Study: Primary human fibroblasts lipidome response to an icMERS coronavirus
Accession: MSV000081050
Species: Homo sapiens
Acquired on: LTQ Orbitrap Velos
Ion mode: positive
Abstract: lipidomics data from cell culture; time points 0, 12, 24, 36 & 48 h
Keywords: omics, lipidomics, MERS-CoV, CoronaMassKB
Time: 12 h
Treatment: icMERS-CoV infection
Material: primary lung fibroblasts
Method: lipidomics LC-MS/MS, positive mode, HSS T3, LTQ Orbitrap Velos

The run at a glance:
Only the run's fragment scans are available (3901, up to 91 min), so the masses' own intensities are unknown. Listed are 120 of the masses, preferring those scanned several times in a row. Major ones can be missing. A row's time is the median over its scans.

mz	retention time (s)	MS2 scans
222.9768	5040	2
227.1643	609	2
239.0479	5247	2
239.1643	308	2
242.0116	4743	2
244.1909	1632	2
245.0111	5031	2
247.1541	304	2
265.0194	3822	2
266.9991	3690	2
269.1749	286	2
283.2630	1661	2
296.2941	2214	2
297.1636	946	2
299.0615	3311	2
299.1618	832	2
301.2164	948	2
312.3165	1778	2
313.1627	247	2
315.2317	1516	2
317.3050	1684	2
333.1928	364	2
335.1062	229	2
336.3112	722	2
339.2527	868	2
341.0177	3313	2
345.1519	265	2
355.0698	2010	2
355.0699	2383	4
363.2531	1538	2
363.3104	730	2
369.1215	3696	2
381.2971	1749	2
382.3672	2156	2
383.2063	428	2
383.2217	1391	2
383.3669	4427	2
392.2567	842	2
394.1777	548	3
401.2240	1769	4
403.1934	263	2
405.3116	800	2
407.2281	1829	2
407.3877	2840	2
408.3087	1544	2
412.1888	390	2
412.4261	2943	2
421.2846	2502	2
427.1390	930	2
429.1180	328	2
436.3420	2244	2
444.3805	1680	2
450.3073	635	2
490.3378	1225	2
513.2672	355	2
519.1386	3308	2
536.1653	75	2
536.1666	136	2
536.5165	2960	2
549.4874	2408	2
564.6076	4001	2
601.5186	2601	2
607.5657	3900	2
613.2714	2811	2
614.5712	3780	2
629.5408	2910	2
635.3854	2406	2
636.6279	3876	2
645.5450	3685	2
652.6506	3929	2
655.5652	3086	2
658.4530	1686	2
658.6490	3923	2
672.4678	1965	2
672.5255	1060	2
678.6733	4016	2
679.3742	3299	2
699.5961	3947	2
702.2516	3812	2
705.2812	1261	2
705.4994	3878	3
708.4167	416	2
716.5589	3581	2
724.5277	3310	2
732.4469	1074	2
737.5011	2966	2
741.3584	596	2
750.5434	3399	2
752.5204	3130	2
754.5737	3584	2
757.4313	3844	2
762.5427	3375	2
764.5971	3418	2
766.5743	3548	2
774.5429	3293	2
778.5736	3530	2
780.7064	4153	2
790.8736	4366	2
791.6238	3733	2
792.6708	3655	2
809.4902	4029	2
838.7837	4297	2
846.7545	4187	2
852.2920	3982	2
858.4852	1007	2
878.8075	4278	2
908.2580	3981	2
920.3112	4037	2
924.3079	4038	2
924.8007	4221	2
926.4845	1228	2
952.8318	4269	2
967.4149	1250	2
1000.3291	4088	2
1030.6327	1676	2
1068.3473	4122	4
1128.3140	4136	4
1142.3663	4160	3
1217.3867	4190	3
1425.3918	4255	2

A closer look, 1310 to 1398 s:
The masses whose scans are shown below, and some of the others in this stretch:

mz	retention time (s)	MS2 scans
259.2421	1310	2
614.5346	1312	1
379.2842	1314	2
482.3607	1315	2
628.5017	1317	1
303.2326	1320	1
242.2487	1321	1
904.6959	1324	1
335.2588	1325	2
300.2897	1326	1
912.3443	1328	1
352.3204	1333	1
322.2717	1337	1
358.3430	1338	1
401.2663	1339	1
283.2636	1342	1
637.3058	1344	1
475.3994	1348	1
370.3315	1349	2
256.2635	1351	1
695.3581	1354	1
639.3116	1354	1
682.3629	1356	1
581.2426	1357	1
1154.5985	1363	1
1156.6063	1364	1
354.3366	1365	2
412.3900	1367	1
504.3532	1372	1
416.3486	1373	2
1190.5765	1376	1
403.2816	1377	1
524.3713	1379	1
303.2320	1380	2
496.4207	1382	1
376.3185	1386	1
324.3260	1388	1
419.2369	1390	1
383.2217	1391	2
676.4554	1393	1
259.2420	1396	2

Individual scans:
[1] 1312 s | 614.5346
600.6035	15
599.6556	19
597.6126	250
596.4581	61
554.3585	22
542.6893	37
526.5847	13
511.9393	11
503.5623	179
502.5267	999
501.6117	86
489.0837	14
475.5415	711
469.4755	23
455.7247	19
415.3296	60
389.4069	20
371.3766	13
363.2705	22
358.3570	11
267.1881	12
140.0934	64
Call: Ion formula probably C36H72NO6+. A better scan would help confirm this. Some main peaks are unassigned, so the spectrum may be mixed.

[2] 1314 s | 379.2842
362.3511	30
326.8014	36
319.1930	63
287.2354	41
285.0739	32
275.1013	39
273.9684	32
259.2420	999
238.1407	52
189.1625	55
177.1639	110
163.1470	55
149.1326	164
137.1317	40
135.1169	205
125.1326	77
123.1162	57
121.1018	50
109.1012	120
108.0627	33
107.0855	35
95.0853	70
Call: Ion C23H39O4+, likely [M+H]+ of C23H38O4; structure open.
Assigned peaks: m/z 95.0853 C7H11+ | m/z 109.1012 C8H13+ | m/z 121.1018 C9H13+ | m/z 123.1162 C9H15+ | m/z 125.1326 C9H17+ | m/z 135.1169 C10H15+ | m/z 149.1326 C11H17+ | m/z 177.1639 C13H21+ | m/z 259.2420 C19H31+

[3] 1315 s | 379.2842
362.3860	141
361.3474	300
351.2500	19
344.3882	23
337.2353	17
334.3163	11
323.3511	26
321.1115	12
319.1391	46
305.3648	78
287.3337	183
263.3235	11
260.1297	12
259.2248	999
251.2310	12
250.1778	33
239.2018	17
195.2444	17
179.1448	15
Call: The ion is C23H39O4+. A better scan would help confirm this.

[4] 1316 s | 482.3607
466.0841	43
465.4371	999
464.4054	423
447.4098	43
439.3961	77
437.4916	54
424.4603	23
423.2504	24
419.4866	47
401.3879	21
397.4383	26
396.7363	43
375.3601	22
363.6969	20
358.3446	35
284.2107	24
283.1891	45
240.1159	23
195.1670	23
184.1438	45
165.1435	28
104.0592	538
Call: The ion is C24H53NO6P+. A better scan would help confirm this. Some main peaks are unassigned, so the spectrum may be mixed.

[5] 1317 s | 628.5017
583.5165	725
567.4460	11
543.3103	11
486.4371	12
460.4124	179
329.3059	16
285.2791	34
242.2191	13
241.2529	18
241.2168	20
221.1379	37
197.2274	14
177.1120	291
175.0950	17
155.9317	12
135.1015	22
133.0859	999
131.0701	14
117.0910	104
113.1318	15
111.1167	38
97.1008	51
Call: Ion C32H70NO10+, likely [M+NH4]+ of C32H66O10; structure open.
Assigned peaks: m/z 97.1008 C7H13+ | m/z 117.0910 C6H13O2+ | m/z 133.0859 C6H13O3+ | m/z 177.1120 C8H17O4+
Candidates for C32H66O10 [M+NH4]+, with the chance of each: 0.50 CCCCCCCCCCCCCCOCCOCCOCCOCCOCCOCCOCCOCCOCCO | 0.50 not listed

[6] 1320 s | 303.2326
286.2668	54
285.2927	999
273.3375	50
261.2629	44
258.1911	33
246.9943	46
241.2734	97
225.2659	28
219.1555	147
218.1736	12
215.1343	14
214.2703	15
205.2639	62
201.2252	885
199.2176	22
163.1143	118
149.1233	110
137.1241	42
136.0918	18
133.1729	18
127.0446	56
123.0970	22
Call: Ion formula probably C20H31O2+. A better scan would help confirm this. Some main peaks are unassigned, so the spectrum may be mixed.

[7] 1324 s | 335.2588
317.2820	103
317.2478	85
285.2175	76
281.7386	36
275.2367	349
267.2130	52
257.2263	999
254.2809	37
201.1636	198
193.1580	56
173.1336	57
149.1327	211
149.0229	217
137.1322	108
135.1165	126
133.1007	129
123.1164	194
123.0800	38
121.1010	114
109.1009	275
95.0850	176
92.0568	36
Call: The ion is C21H35O3+.
Assigned peaks: m/z 95.0850 C7H11+ | m/z 109.1009 C8H13+ | m/z 121.1010 C9H13+ | m/z 123.1164 C9H15+ | m/z 133.1007 C10H13+ | m/z 135.1165 C10H15+ | m/z 137.1322 C10H17+ | m/z 149.1327 C11H17+ | m/z 193.1580 C13H21O+ | m/z 201.1636 C15H21+ | m/z 257.2263 C19H29+ | m/z 275.2367 C19H31O+ | m/z 317.2478 C21H33O2+

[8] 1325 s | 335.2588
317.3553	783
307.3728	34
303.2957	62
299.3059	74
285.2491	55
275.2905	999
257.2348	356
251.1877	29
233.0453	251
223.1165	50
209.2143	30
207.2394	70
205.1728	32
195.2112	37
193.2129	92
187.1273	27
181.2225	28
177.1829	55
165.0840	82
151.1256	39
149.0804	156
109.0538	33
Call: Ion formula probably C21H35O3+. A better scan would help confirm this. Some main peaks are unassigned, so the spectrum may be mixed.

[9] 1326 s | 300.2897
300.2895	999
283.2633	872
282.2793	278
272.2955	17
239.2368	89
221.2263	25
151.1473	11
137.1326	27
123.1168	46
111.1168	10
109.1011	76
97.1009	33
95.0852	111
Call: [M+H]+ of C18H37NO2; probably Palmitoylethanolamide, CCCCCCCCCCCCCCCC(=O)NCCO or a near isomer.
Assigned peaks: m/z 95.0852 C7H11+ | m/z 109.1011 C8H13+ | m/z 123.1168 C9H15+ | m/z 239.2368 C16H31O+ | m/z 282.2793 C18H36NO+ | m/z 283.2633 C18H35O2+ | m/z 300.2895 C18H38NO2+ precursor

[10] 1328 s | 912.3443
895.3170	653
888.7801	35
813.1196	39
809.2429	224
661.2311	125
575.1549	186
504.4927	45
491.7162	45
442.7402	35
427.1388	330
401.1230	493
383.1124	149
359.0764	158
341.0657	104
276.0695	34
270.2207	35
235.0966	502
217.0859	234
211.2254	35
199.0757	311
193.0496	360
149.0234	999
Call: Ion C49H54NO16+, likely [M+NH4]+ of C49H50O16; structure open.
Assigned peaks: m/z 149.0234 C8H5O3+ | m/z 193.0496 C10H9O4+ | m/z 199.0757 C13H11O2+ | m/z 217.0859 C13H13O3+ | m/z 235.0966 C13H15O4+ | m/z 341.0657 C18H13O7+ | m/z 359.0764 C18H15O8+ | m/z 383.1124 C21H19O7+ | m/z 401.1230 C21H21O8+ | m/z 427.1388 C23H23O8+ | m/z 575.1549 C31H27O11+ | m/z 661.2311 C39H35NO9+• | m/z 809.2429 C44H41O15+ | m/z 895.3170 C49H51O16+

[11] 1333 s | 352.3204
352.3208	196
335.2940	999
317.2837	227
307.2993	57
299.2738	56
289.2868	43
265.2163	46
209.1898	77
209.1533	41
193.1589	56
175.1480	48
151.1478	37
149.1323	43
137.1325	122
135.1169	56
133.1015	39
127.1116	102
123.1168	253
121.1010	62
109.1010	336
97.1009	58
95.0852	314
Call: The ion is C22H42NO2+.
Assigned peaks: m/z 95.0852 C7H11+ | m/z 97.1009 C7H13+ | m/z 109.1010 C8H13+ | m/z 121.1010 C9H13+ | m/z 123.1168 C9H15+ | m/z 127.1116 C8H15O+ | m/z 135.1169 C10H15+ | m/z 137.1325 C10H17+ | m/z 149.1323 C11H17+ | m/z 175.1480 C13H19+ | m/z 193.1589 C13H21O+ | m/z 209.1533 C13H21O2+ | m/z 209.1898 C14H25O+ | m/z 265.2163 C17H29O2+ | m/z 299.2738 C22H35+ | m/z 307.2993 C21H39O+ | m/z 317.2837 C22H37O+ | m/z 335.2940 C22H39O2+ | m/z 352.3208 C22H42NO2+ precursor

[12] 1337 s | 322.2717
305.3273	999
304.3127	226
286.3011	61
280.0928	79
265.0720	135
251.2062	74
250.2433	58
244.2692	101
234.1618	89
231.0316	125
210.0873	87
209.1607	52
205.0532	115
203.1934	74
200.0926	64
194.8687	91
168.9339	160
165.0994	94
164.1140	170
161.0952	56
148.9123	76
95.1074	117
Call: The ion is C18H37NNaO2+. Another ion of the same compound would help confirm this. Some main peaks are unassigned, so the spectrum may be mixed.

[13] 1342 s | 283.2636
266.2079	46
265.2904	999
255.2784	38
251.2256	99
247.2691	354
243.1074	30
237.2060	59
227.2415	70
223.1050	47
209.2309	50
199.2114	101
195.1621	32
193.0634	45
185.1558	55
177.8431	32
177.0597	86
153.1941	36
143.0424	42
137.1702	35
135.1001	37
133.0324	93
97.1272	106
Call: Ion formula probably C18H35O2+. A better scan would help confirm this. Some main peaks are unassigned, so the spectrum may be mixed.

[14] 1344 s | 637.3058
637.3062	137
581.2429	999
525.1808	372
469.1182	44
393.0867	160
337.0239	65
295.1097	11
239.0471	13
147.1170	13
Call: Neutral losses: C4H8 to 581.2429. Candidate ion formulas, none certain: C29H49O15+, score 0.89. The first would be C29H48O15 as [M+H]+. Under C29H49O15+: fragments: 581.2429 C25H41O15+, 525.1808 C21H33O15+, 469.1182 C17H25O15+, 393.0867 C11H21O15+.

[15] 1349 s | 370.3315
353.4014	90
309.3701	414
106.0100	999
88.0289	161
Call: Ion formula probably C22H44NO3+. Some main peaks are unassigned, so the spectrum may be mixed.

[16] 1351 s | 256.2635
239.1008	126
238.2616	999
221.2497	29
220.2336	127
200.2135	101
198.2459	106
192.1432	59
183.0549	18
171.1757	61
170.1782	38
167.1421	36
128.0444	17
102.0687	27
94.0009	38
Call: Ion formula probably C16H34NO+. Some main peaks are unassigned, so the spectrum may be mixed.

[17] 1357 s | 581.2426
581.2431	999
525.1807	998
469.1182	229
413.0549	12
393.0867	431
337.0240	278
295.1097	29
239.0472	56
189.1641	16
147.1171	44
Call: Neutral losses: C4H8 to 525.1807. Candidate ion formulas, none certain: C29H43O8P2+, score 0.20.

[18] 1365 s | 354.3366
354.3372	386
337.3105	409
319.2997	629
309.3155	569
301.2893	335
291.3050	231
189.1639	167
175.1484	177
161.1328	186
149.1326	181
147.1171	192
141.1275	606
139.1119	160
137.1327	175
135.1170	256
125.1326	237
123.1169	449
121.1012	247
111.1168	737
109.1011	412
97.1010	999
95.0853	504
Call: The ion is C22H44NO2+.
Assigned peaks: m/z 95.0853 C7H11+ | m/z 97.1010 C7H13+ | m/z 109.1011 C8H13+ | m/z 111.1168 C8H15+ | m/z 121.1012 C9H13+ | m/z 123.1169 C9H15+ | m/z 125.1326 C9H17+ | m/z 135.1170 C10H15+ | m/z 137.1327 C10H17+ | m/z 139.1119 C9H15O+ | m/z 141.1275 C9H17O+ | m/z 147.1171 C11H15+ | m/z 149.1326 C11H17+ | m/z 161.1328 C12H17+ | m/z 175.1484 C13H19+ | m/z 189.1639 C14H21+ | m/z 291.3050 C21H39+ | m/z 301.2893 C22H37+ | m/z 309.3155 C21H41O+ | m/z 319.2997 C22H39O+ | m/z 337.3105 C22H41O2+ | m/z 354.3372 C22H44NO2+ precursor

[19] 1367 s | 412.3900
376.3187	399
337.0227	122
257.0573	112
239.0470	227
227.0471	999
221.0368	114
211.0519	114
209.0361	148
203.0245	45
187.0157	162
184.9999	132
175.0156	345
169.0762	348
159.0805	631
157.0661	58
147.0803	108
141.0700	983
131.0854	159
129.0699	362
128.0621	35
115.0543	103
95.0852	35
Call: By mass alone: 141.0700 C11H9+, 131.0854 C10H11+, 129.0699 C10H9+, 115.0543 C9H7+.

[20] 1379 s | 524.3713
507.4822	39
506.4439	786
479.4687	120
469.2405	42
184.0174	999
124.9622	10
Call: The ion is C26H55NO7P+. A better scan would help confirm this.

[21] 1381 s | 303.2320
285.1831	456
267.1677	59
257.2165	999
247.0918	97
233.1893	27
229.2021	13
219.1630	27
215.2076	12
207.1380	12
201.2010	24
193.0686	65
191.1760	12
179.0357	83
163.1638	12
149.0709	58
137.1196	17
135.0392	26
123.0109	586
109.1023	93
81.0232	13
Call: The ion is C20H31O2+. A better scan would help confirm this. Some main peaks are unassigned, so the spectrum may be mixed.

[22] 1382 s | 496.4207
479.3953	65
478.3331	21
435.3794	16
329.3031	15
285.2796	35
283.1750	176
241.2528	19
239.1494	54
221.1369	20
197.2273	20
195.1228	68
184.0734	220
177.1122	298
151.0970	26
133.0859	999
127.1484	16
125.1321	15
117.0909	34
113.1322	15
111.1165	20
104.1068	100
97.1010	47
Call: Ion C26H58NO7+, likely [M+NH4]+ of C26H54O7; structure open.
Assigned peaks: m/z 97.1010 C7H13+ | m/z 195.1228 C8H19O5+ | m/z 239.1494 C10H23O6+ | m/z 283.1750 C12H27O7+ | m/z 479.3953 C26H55O7+
Candidates for C26H54O7 [M+NH4]+, with the chance of each: 0.43 3,6,9,12,15,18-Hexaoxadotriacontan-1-ol, CCCCCCCCCCCCCCOCCOCCOCCOCCOCCOCCO | 0.07 CCCCCCCCCCCCC(C)OCCOCCOCCOCCOCCOCCO (in silico) | 0.50 not listed

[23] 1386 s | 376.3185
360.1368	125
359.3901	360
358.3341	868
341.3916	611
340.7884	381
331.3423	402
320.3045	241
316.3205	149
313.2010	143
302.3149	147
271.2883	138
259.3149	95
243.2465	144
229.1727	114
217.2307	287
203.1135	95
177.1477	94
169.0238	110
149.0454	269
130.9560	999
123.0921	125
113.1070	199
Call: Ion formula probably C22H43NNaO2+. Another ion of the same compound would help confirm this. Some main peaks are unassigned, so the spectrum may be mixed.

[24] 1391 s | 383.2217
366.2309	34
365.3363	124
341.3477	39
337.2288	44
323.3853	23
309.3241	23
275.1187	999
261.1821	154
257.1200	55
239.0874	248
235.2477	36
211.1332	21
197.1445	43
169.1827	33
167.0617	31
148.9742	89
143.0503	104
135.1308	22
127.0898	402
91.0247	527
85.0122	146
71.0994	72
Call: Ion formula probably C24H31O4+. A better scan would help confirm this. Some main peaks are unassigned, so the spectrum may be mixed.

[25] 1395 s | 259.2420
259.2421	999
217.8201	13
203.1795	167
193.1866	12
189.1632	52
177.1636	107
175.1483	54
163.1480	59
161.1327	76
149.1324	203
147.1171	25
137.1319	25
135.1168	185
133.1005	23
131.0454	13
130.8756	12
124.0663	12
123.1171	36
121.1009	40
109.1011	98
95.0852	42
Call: The ion is C19H31+.
Assigned peaks: m/z 95.0852 C7H11+ | m/z 109.1011 C8H13+ | m/z 121.1009 C9H13+ | m/z 123.1171 C9H15+ | m/z 133.1005 C10H13+ | m/z 135.1168 C10H15+ | m/z 137.1319 C10H17+ | m/z 147.1171 C11H15+ | m/z 149.1324 C11H17+ | m/z 161.1327 C12H17+ | m/z 163.1480 C12H19+ | m/z 175.1483 C13H19+ | m/z 177.1636 C13H21+ | m/z 189.1632 C14H21+ | m/z 203.1795 C15H23+ | m/z 259.2421 C19H31+ precursor

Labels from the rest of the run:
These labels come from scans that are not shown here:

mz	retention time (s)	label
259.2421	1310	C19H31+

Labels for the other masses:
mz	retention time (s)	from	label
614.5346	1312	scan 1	tentatively C36H72NO6+ (the spectrum may be mixed)
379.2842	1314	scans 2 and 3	probably C23H38O4 [M+H]+
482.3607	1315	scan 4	probably C24H53NO6P+ (the spectrum may be mixed)
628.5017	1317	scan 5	probably C32H66O10 [M+NH4]+
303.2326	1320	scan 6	tentatively C20H31O2+ (the spectrum may be mixed)
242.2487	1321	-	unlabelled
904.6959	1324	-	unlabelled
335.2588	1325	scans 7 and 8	C21H35O3+
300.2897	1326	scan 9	likely Palmitoylethanolamide or an isomer, C18H37NO2 [M+H]+
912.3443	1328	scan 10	probably C49H50O16 [M+NH4]+
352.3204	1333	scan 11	C22H42NO2+
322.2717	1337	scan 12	probably C18H37NNaO2+ (the spectrum may be mixed)
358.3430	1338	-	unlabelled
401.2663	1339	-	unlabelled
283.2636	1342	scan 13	tentatively C18H35O2+ (the spectrum may be mixed)
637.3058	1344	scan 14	unlabelled
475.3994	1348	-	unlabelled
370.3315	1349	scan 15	tentatively C22H44NO3+ (the spectrum may be mixed)
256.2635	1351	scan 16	tentatively C16H34NO+ (the spectrum may be mixed)
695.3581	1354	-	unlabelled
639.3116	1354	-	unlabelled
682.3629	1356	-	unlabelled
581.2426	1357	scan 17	unlabelled
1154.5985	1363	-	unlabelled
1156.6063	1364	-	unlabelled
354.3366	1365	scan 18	C22H44NO2+
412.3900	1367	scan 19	unlabelled
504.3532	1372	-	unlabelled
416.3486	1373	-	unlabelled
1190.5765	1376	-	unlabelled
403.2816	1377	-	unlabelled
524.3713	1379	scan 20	probably C26H55NO7P+
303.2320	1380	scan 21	probably C20H31O2+ (the spectrum may be mixed)
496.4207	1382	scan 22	probably C26H54O7 [M+NH4]+
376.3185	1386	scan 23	tentatively C22H43NNaO2+ (the spectrum may be mixed)
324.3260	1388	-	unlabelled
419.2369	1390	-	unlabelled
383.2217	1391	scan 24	tentatively C24H31O4+ (the spectrum may be mixed)
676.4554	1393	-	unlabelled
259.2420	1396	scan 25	C19H31+